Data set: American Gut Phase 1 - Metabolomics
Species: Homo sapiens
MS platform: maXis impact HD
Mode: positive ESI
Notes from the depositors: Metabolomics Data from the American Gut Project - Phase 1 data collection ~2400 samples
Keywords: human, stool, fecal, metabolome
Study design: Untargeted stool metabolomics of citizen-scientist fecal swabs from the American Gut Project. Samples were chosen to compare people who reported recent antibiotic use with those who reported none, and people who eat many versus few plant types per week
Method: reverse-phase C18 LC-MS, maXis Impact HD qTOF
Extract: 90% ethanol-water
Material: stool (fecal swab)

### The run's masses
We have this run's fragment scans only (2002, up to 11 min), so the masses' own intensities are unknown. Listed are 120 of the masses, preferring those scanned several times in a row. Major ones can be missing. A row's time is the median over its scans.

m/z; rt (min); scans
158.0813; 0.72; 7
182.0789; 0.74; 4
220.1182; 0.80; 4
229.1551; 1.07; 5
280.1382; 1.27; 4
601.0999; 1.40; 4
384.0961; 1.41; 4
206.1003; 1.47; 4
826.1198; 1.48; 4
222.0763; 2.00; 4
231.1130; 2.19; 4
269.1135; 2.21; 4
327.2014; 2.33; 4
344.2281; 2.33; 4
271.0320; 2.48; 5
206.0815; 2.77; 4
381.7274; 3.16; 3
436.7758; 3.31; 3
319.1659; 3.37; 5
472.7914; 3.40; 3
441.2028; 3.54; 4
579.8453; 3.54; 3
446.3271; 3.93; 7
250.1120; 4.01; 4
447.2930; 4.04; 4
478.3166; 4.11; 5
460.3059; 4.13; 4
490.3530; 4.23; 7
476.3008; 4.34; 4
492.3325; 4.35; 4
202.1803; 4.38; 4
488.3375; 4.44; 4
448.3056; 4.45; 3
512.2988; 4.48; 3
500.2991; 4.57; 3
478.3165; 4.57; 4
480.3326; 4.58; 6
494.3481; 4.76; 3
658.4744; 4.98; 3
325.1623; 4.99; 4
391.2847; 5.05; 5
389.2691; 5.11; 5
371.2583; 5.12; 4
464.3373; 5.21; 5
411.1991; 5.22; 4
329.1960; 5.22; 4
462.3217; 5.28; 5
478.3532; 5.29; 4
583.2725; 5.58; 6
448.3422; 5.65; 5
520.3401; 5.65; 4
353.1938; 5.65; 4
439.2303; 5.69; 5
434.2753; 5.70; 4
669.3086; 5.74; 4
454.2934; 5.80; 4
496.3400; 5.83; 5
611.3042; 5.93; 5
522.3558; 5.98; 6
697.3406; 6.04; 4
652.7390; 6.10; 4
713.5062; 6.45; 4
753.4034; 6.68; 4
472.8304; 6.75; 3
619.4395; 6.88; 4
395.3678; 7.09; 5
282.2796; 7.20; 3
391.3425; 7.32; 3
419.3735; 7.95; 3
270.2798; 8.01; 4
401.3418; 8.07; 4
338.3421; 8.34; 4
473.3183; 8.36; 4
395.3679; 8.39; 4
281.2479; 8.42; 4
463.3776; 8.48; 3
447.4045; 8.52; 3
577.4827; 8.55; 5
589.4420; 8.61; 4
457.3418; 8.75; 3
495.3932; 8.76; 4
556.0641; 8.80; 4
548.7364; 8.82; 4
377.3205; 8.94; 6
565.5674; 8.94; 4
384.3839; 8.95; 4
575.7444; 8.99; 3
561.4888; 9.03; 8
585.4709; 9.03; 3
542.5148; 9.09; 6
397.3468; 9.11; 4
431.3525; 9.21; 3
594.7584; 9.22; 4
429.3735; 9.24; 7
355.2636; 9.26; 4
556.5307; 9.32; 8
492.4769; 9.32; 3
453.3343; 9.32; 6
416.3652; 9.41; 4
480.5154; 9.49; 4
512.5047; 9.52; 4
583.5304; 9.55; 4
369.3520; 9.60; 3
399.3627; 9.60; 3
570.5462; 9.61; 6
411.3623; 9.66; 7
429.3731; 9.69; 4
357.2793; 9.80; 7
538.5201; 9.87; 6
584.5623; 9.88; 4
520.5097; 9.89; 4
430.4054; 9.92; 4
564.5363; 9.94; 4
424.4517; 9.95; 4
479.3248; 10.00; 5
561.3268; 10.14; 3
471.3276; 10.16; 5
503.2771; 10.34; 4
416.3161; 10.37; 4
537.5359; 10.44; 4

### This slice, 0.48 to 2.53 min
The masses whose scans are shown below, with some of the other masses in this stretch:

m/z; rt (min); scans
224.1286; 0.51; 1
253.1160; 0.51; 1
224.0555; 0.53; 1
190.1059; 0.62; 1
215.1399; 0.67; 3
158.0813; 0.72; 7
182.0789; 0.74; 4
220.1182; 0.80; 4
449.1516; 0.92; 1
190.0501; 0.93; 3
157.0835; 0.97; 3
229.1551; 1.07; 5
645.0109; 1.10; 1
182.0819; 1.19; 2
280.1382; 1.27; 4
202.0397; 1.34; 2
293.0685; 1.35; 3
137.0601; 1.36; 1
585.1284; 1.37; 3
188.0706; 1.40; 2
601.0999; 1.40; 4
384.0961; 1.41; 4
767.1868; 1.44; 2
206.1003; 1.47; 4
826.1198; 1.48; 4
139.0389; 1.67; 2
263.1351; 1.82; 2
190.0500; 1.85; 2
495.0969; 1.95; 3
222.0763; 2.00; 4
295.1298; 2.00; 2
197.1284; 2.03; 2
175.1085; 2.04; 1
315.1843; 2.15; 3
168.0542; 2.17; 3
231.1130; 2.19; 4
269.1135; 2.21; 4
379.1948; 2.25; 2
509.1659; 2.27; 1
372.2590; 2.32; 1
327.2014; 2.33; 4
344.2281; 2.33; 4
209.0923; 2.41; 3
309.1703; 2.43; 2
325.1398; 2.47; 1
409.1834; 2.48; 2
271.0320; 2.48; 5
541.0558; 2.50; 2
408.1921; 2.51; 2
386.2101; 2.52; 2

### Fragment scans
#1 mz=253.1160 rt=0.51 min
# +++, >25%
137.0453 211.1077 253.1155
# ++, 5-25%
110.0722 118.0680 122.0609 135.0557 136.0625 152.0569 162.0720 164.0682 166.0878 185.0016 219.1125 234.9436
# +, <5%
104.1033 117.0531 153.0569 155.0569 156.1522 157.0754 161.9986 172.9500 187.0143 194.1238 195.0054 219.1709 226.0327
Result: Not annotated.

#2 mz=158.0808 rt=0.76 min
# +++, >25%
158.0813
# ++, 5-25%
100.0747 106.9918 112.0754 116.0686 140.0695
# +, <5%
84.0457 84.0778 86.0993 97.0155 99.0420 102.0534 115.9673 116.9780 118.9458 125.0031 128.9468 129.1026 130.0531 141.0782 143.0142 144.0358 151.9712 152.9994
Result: Composition C7H12NO3+; not identified further.
Peak assignments:
- m/z 158.0813 C7H12NO3+ precursor
- m/z 140.0695 C7H10NO2+
- m/z 112.0754 C6H10NO+
- m/z 100.0747 C5H10NO+

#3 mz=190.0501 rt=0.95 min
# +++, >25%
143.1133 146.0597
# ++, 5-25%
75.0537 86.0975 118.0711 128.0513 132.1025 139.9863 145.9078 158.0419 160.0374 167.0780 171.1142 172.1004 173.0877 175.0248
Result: Ion C10H8NO3+, likely [M+H]+ of C10H7NO3; structure open.
Possible structures for C10H7NO3 [M+H]+ (probability):
- 13% O=C(O)c1ccc(O)c2ncccc12
- 87% not listed
Peak assignments:
- m/z 146.0597 C9H8NO+

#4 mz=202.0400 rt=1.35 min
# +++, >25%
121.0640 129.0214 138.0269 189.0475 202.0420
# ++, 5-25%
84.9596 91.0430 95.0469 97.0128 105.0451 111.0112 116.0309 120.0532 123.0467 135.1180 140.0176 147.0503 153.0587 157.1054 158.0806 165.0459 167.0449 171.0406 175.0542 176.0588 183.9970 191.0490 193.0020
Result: Low-mass fragments fit 105.0451 C6H5N2+.

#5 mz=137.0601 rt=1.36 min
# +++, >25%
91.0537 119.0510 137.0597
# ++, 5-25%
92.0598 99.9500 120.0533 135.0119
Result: Best ion formula, uncertain: C8H9O2+. May be an in-source fragment.

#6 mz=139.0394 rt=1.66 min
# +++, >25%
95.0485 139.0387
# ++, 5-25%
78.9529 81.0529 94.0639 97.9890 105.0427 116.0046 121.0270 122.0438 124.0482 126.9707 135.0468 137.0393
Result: Composition C7H7O3+; not identified further. This scan alone may not settle the call.

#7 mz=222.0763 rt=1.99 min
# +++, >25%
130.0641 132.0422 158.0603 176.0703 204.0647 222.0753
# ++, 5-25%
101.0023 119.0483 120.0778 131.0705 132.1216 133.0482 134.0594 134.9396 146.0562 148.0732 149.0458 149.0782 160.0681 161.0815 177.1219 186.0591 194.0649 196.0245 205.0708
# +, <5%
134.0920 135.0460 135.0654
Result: Ion C11H12NO4+, likely [M+H]+ of C11H11NO4; structure open.
Peak assignments:
- m/z 222.0753 C11H12NO4+ precursor
- m/z 204.0647 C11H10NO3+
- m/z 176.0703 C10H10NO2+
- m/z 158.0603 C10H8NO+
- m/z 134.0594 C8H8NO+
- m/z 130.0641 C9H8N+
- m/z 119.0483 C8H7O+

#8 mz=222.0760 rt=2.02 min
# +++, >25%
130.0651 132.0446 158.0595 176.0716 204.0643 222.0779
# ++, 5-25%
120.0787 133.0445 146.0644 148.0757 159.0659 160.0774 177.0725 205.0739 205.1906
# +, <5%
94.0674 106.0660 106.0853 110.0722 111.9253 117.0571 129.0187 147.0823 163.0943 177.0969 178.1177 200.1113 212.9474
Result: Neutral losses: H2O to 204.0643, CH2O2 + H2O to 158.0595, C2H2O3 to 148.0757. Low-mass fragments fit 159.0659 C8H7N4+, 130.0651 C9H8N+.

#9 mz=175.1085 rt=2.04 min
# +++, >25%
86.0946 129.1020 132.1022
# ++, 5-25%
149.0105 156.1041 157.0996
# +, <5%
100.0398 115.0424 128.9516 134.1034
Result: Ion C7H15N2O3+, likely [M+H]+ of C7H14N2O3; structure open.
Possible structures for C7H14N2O3 [M+H]+ (probability):
- 43% CC(C)CC(NC(N)=O)C(=O)O
- 9% 2-(carbamoylamino)-3-methylpentanoic acid, CCC(C)C(NC(N)=O)C(=O)O
- 48% not listed
Peak assignments:
- m/z 132.1022 C6H14NO2+
- m/z 129.1020 C6H13N2O+
- m/z 100.0398 C4H6NO2+

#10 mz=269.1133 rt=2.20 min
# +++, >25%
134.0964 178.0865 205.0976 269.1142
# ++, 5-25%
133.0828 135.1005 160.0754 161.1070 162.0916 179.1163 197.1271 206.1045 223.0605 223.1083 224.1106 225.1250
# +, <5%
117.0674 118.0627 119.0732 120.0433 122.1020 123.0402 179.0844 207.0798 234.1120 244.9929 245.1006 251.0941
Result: Ion C12H17N2O5+, likely [M+H]+ of C12H16N2O5; structure open.
Possible structures for C12H16N2O5 [M+H]+ (probability):
- 18% NC(CCCCn1c(C=O)ccc1C(=O)O)C(=O)O (in silico)
- 82% not listed
Peak assignments:
- m/z 269.1142 C12H17N2O5+ precursor
- m/z 223.1083 C11H15N2O3+
- m/z 223.0605 C11H11O5+
- m/z 205.0976 C11H13N2O2+
- m/z 178.0865 C10H12NO2+
- m/z 162.0916 C10H12NO+
- m/z 161.1070 C10H13N2+
- m/z 160.0754 C10H10NO+
- m/z 134.0964 C9H12N+

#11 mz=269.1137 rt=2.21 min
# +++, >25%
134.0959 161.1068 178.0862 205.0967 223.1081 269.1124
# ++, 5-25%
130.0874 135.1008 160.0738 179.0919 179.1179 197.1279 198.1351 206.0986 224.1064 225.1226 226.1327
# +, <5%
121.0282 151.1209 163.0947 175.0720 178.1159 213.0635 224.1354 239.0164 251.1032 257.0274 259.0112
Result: Ion C12H17N2O5+, likely [M+H]+ of C12H16N2O5; structure open.
Possible structures for C12H16N2O5 [M+H]+ (probability):
- 18% NC(CCCCn1c(C=O)ccc1C(=O)O)C(=O)O (in silico)
- 82% not listed
Peak assignments:
- m/z 269.1124 C12H17N2O5+ precursor
- m/z 225.1226 C11H17N2O3+
- m/z 223.1081 C11H15N2O3+
- m/z 205.0967 C11H13N2O2+
- m/z 197.1279 C10H17N2O2+
- m/z 179.1179 C10H15N2O+
- m/z 178.0862 C10H12NO2+
- m/z 175.0720 C6H11N2O4+
- m/z 161.1068 C10H13N2+
- m/z 134.0959 C9H12N+

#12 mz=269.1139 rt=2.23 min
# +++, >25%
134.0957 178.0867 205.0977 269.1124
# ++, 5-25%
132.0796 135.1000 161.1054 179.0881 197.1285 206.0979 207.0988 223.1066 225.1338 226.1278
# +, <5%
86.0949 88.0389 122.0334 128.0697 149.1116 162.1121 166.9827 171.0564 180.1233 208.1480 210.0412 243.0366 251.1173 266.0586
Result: Ion C12H17N2O5+, likely [M+H]+ of C12H16N2O5; structure open.
Possible structures for C12H16N2O5 [M+H]+ (probability):
- 18% NC(CCCCn1c(C=O)ccc1C(=O)O)C(=O)O (in silico)
- 82% not listed
Peak assignments:
- m/z 269.1124 C12H17N2O5+ precursor
- m/z 223.1066 C11H15N2O3+
- m/z 205.0977 C11H13N2O2+
- m/z 197.1285 C10H17N2O2+
- m/z 178.0867 C10H12NO2+
- m/z 134.0957 C9H12N+

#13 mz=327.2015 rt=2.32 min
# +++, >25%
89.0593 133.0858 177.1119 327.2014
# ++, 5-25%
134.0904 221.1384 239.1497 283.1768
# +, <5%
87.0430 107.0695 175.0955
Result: heptaethylene glycol, OCCOCCOCCOCCOCCOCCOCCO; C14H30O8, [M+H]+. No standard was run. Class: Organooxygen compounds.
Possible structures for C14H30O8 [M+H]+ (probability):
- 96% heptaethylene glycol, OCCOCCOCCOCCOCCOCCOCCO
- 4% not listed
Peak assignments:
- m/z 327.2014 C14H31O8+ precursor
- m/z 221.1384 C10H21O5+
- m/z 177.1119 C8H17O4+
- m/z 133.0858 C6H13O3+
- m/z 89.0593 C4H9O2+
- m/z 87.0430 C4H7O2+

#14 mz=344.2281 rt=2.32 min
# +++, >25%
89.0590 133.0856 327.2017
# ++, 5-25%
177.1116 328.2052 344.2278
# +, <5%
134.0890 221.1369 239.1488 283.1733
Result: Elutes with scan 13, and together they fit one molecule, C14H30O8, as [M+H]+ there and [M+NH4]+ here. heptaethylene glycol, OCCOCCOCCOCCOCCOCCOCCO; C14H30O8, [M+NH4]+. No standard was run.
Possible structures for C14H30O8 [M+NH4]+ (probability):
- 97% heptaethylene glycol, OCCOCCOCCOCCOCCOCCOCCO
- 3% not listed
Peak assignments:
- m/z 344.2278 C14H34NO8+ precursor
- m/z 327.2017 C14H31O8+
- m/z 177.1116 C8H17O4+
- m/z 133.0856 C6H13O3+
- m/z 89.0590 C4H9O2+

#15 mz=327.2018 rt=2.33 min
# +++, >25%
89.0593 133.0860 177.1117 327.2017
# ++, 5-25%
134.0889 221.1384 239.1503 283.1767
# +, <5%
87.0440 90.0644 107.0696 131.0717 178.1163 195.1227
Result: Composition C14H31O8+; not identified further. Class: Organooxygen compounds.
Peak assignments:
- m/z 327.2017 C14H31O8+ precursor
- m/z 221.1384 C10H21O5+
- m/z 177.1117 C8H17O4+
- m/z 133.0860 C6H13O3+
- m/z 89.0593 C4H9O2+

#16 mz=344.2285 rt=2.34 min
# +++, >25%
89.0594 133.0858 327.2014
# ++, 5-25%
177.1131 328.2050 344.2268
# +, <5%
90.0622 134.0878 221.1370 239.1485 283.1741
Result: Comes out with scan 13, and together they fit one molecule, C14H30O8, as [M+H]+ there and [M+NH4]+ here. heptaethylene glycol, OCCOCCOCCOCCOCCOCCOCCO; C14H30O8, [M+NH4]+. No standard was run. Class: Organooxygen compounds.
Possible structures for C14H30O8 [M+NH4]+ (probability):
- 97% heptaethylene glycol, OCCOCCOCCOCCOCCOCCOCCO
- 3% not listed
Peak assignments:
- m/z 344.2268 C14H34NO8+ precursor
- m/z 327.2014 C14H31O8+
- m/z 133.0858 C6H13O3+
- m/z 89.0594 C4H9O2+

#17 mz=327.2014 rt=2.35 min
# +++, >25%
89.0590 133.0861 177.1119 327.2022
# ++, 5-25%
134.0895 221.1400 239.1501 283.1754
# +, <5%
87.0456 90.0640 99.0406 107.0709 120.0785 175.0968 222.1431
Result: heptaethylene glycol, OCCOCCOCCOCCOCCOCCOCCO; C14H30O8, [M+H]+. No standard was run.
Possible structures for C14H30O8 [M+H]+ (probability):
- 96% heptaethylene glycol, OCCOCCOCCOCCOCCOCCOCCO
- 4% not listed
Peak assignments:
- m/z 327.2022 C14H31O8+ precursor
- m/z 283.1754 C12H27O7+
- m/z 177.1119 C8H17O4+
- m/z 133.0861 C6H13O3+
- m/z 89.0590 C4H9O2+

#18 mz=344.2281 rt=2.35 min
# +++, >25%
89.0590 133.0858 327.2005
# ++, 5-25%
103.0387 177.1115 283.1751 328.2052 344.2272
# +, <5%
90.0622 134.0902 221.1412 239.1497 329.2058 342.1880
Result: Elutes with scan 13, and the two masses fit one molecule, C14H30O8, as [M+H]+ there and [M+NH4]+ here. heptaethylene glycol, OCCOCCOCCOCCOCCOCCOCCO; C14H30O8, [M+NH4]+. No standard was run.
Possible structures for C14H30O8 [M+NH4]+ (probability):
- 97% heptaethylene glycol, OCCOCCOCCOCCOCCOCCOCCO
- 3% not listed
Peak assignments:
- m/z 344.2272 C14H34NO8+ precursor
- m/z 327.2005 C14H31O8+
- m/z 283.1751 C12H27O7+
- m/z 177.1115 C8H17O4+
- m/z 133.0858 C6H13O3+
- m/z 103.0387 C4H7O3+
- m/z 89.0590 C4H9O2+

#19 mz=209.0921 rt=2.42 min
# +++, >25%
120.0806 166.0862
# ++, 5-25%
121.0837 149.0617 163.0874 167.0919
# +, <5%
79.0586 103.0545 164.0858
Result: Composition C10H13N2O3+; not identified further. This ion alone may not settle the call.
Peak assignments:
- m/z 166.0862 C9H12NO2+
- m/z 163.0874 C9H11N2O+
- m/z 120.0806 C8H10N+

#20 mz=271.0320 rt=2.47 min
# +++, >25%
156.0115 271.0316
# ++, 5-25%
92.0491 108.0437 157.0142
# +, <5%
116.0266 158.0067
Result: sulfamethizole, C9H10N4O2S2, [M+H]+, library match (level 2). SMILES Cc1nnc(NS(=O)(=O)c2ccc(N)cc2)s1.
Peak assignments:
- m/z 271.0316 C9H11N4O2S2+ precursor
- m/z 156.0115 C6H6NO2S+
- m/z 116.0266 C3H6N3S+
- m/z 108.0437 C6H6NO+
- m/z 92.0491 C6H6N+

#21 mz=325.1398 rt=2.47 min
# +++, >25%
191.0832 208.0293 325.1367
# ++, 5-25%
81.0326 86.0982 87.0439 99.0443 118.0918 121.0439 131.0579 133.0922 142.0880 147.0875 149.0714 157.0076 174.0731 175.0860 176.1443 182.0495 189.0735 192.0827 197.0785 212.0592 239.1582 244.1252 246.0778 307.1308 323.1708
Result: Low-mass fragments fit 99.0443 C5H7O2+, 87.0439 C4H7O2+.

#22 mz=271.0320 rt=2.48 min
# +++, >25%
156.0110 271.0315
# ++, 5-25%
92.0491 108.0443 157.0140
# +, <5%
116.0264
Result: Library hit: sulfamethizole; C9H10N4O2S2; [M+H]+; s1c(C)nnc1NS(=O)(=O)c1ccc(N)cc1. No standard was run, so an isomer is possible.
Peak assignments:
- m/z 271.0315 C9H11N4O2S2+ precursor
- m/z 156.0110 C6H6NO2S+
- m/z 108.0443 C6H6NO+
- m/z 92.0491 C6H6N+

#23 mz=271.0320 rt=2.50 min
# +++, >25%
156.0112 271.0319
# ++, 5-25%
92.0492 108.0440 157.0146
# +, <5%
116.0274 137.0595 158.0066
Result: Neutral formula C9H10N4O2S2 ([M+H]+); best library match sulfamethizole, SMILES Cc1nnc(NS(=O)(=O)c2ccc(N)cc2)s1.
Peak assignments:
- m/z 271.0319 C9H11N4O2S2+ precursor
- m/z 156.0112 C6H6NO2S+
- m/z 116.0274 C3H6N3S+
- m/z 108.0440 C6H6NO+
- m/z 92.0492 C6H6N+

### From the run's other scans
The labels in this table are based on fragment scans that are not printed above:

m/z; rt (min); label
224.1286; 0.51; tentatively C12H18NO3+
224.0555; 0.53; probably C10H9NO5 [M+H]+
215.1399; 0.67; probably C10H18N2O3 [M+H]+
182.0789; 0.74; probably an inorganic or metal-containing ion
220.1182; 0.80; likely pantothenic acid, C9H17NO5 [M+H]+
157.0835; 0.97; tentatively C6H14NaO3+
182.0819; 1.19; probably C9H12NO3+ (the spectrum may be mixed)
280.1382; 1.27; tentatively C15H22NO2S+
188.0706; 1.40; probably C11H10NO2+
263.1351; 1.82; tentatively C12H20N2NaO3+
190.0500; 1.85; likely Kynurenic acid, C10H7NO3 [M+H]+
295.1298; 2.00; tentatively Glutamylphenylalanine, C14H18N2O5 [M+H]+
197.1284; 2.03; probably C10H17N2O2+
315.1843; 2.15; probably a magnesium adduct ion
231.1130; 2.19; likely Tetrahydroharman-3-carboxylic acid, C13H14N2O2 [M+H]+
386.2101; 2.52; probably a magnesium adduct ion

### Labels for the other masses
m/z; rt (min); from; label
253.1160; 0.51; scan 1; unknown
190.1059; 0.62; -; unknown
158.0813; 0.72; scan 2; C7H12NO3+
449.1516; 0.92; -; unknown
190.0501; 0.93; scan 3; probably C10H7NO3 [M+H]+
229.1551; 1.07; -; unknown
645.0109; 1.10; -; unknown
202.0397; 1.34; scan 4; unknown
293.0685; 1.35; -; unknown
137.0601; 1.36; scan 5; tentatively C8H9O2+
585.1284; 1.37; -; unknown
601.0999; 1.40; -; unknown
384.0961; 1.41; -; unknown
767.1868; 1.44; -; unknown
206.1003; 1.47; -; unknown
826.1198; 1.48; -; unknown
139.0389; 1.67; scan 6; probably C7H7O3+
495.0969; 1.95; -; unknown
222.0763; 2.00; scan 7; probably C11H11NO4 [M+H]+
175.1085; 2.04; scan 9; probably C7H14N2O3 [M+H]+
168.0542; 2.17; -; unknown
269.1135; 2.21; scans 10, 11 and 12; probably C12H16N2O5 [M+H]+
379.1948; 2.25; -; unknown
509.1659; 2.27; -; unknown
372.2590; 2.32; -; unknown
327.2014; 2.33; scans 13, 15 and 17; heptaethylene glycol, C14H30O8 [M+H]+, usually a lab contaminant
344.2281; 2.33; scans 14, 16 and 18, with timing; probably [M+NH4]+ of the molecule that gives 327.2014 (heptaethylene glycol), usually a lab contaminant
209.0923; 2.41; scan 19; probably C10H13N2O3+
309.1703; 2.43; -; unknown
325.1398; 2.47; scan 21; unknown
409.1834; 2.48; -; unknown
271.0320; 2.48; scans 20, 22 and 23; putatively sulfamethizole, C9H10N4O2S2 [M+H]+, often an added standard
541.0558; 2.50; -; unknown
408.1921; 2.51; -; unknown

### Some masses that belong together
- At 2.33 min, 2 masses probably come from one molecule, heptaethylene glycol (C14H30O8), usually a lab contaminant: 327.2014 [M+H]+ and 344.2281 [M+NH4]+.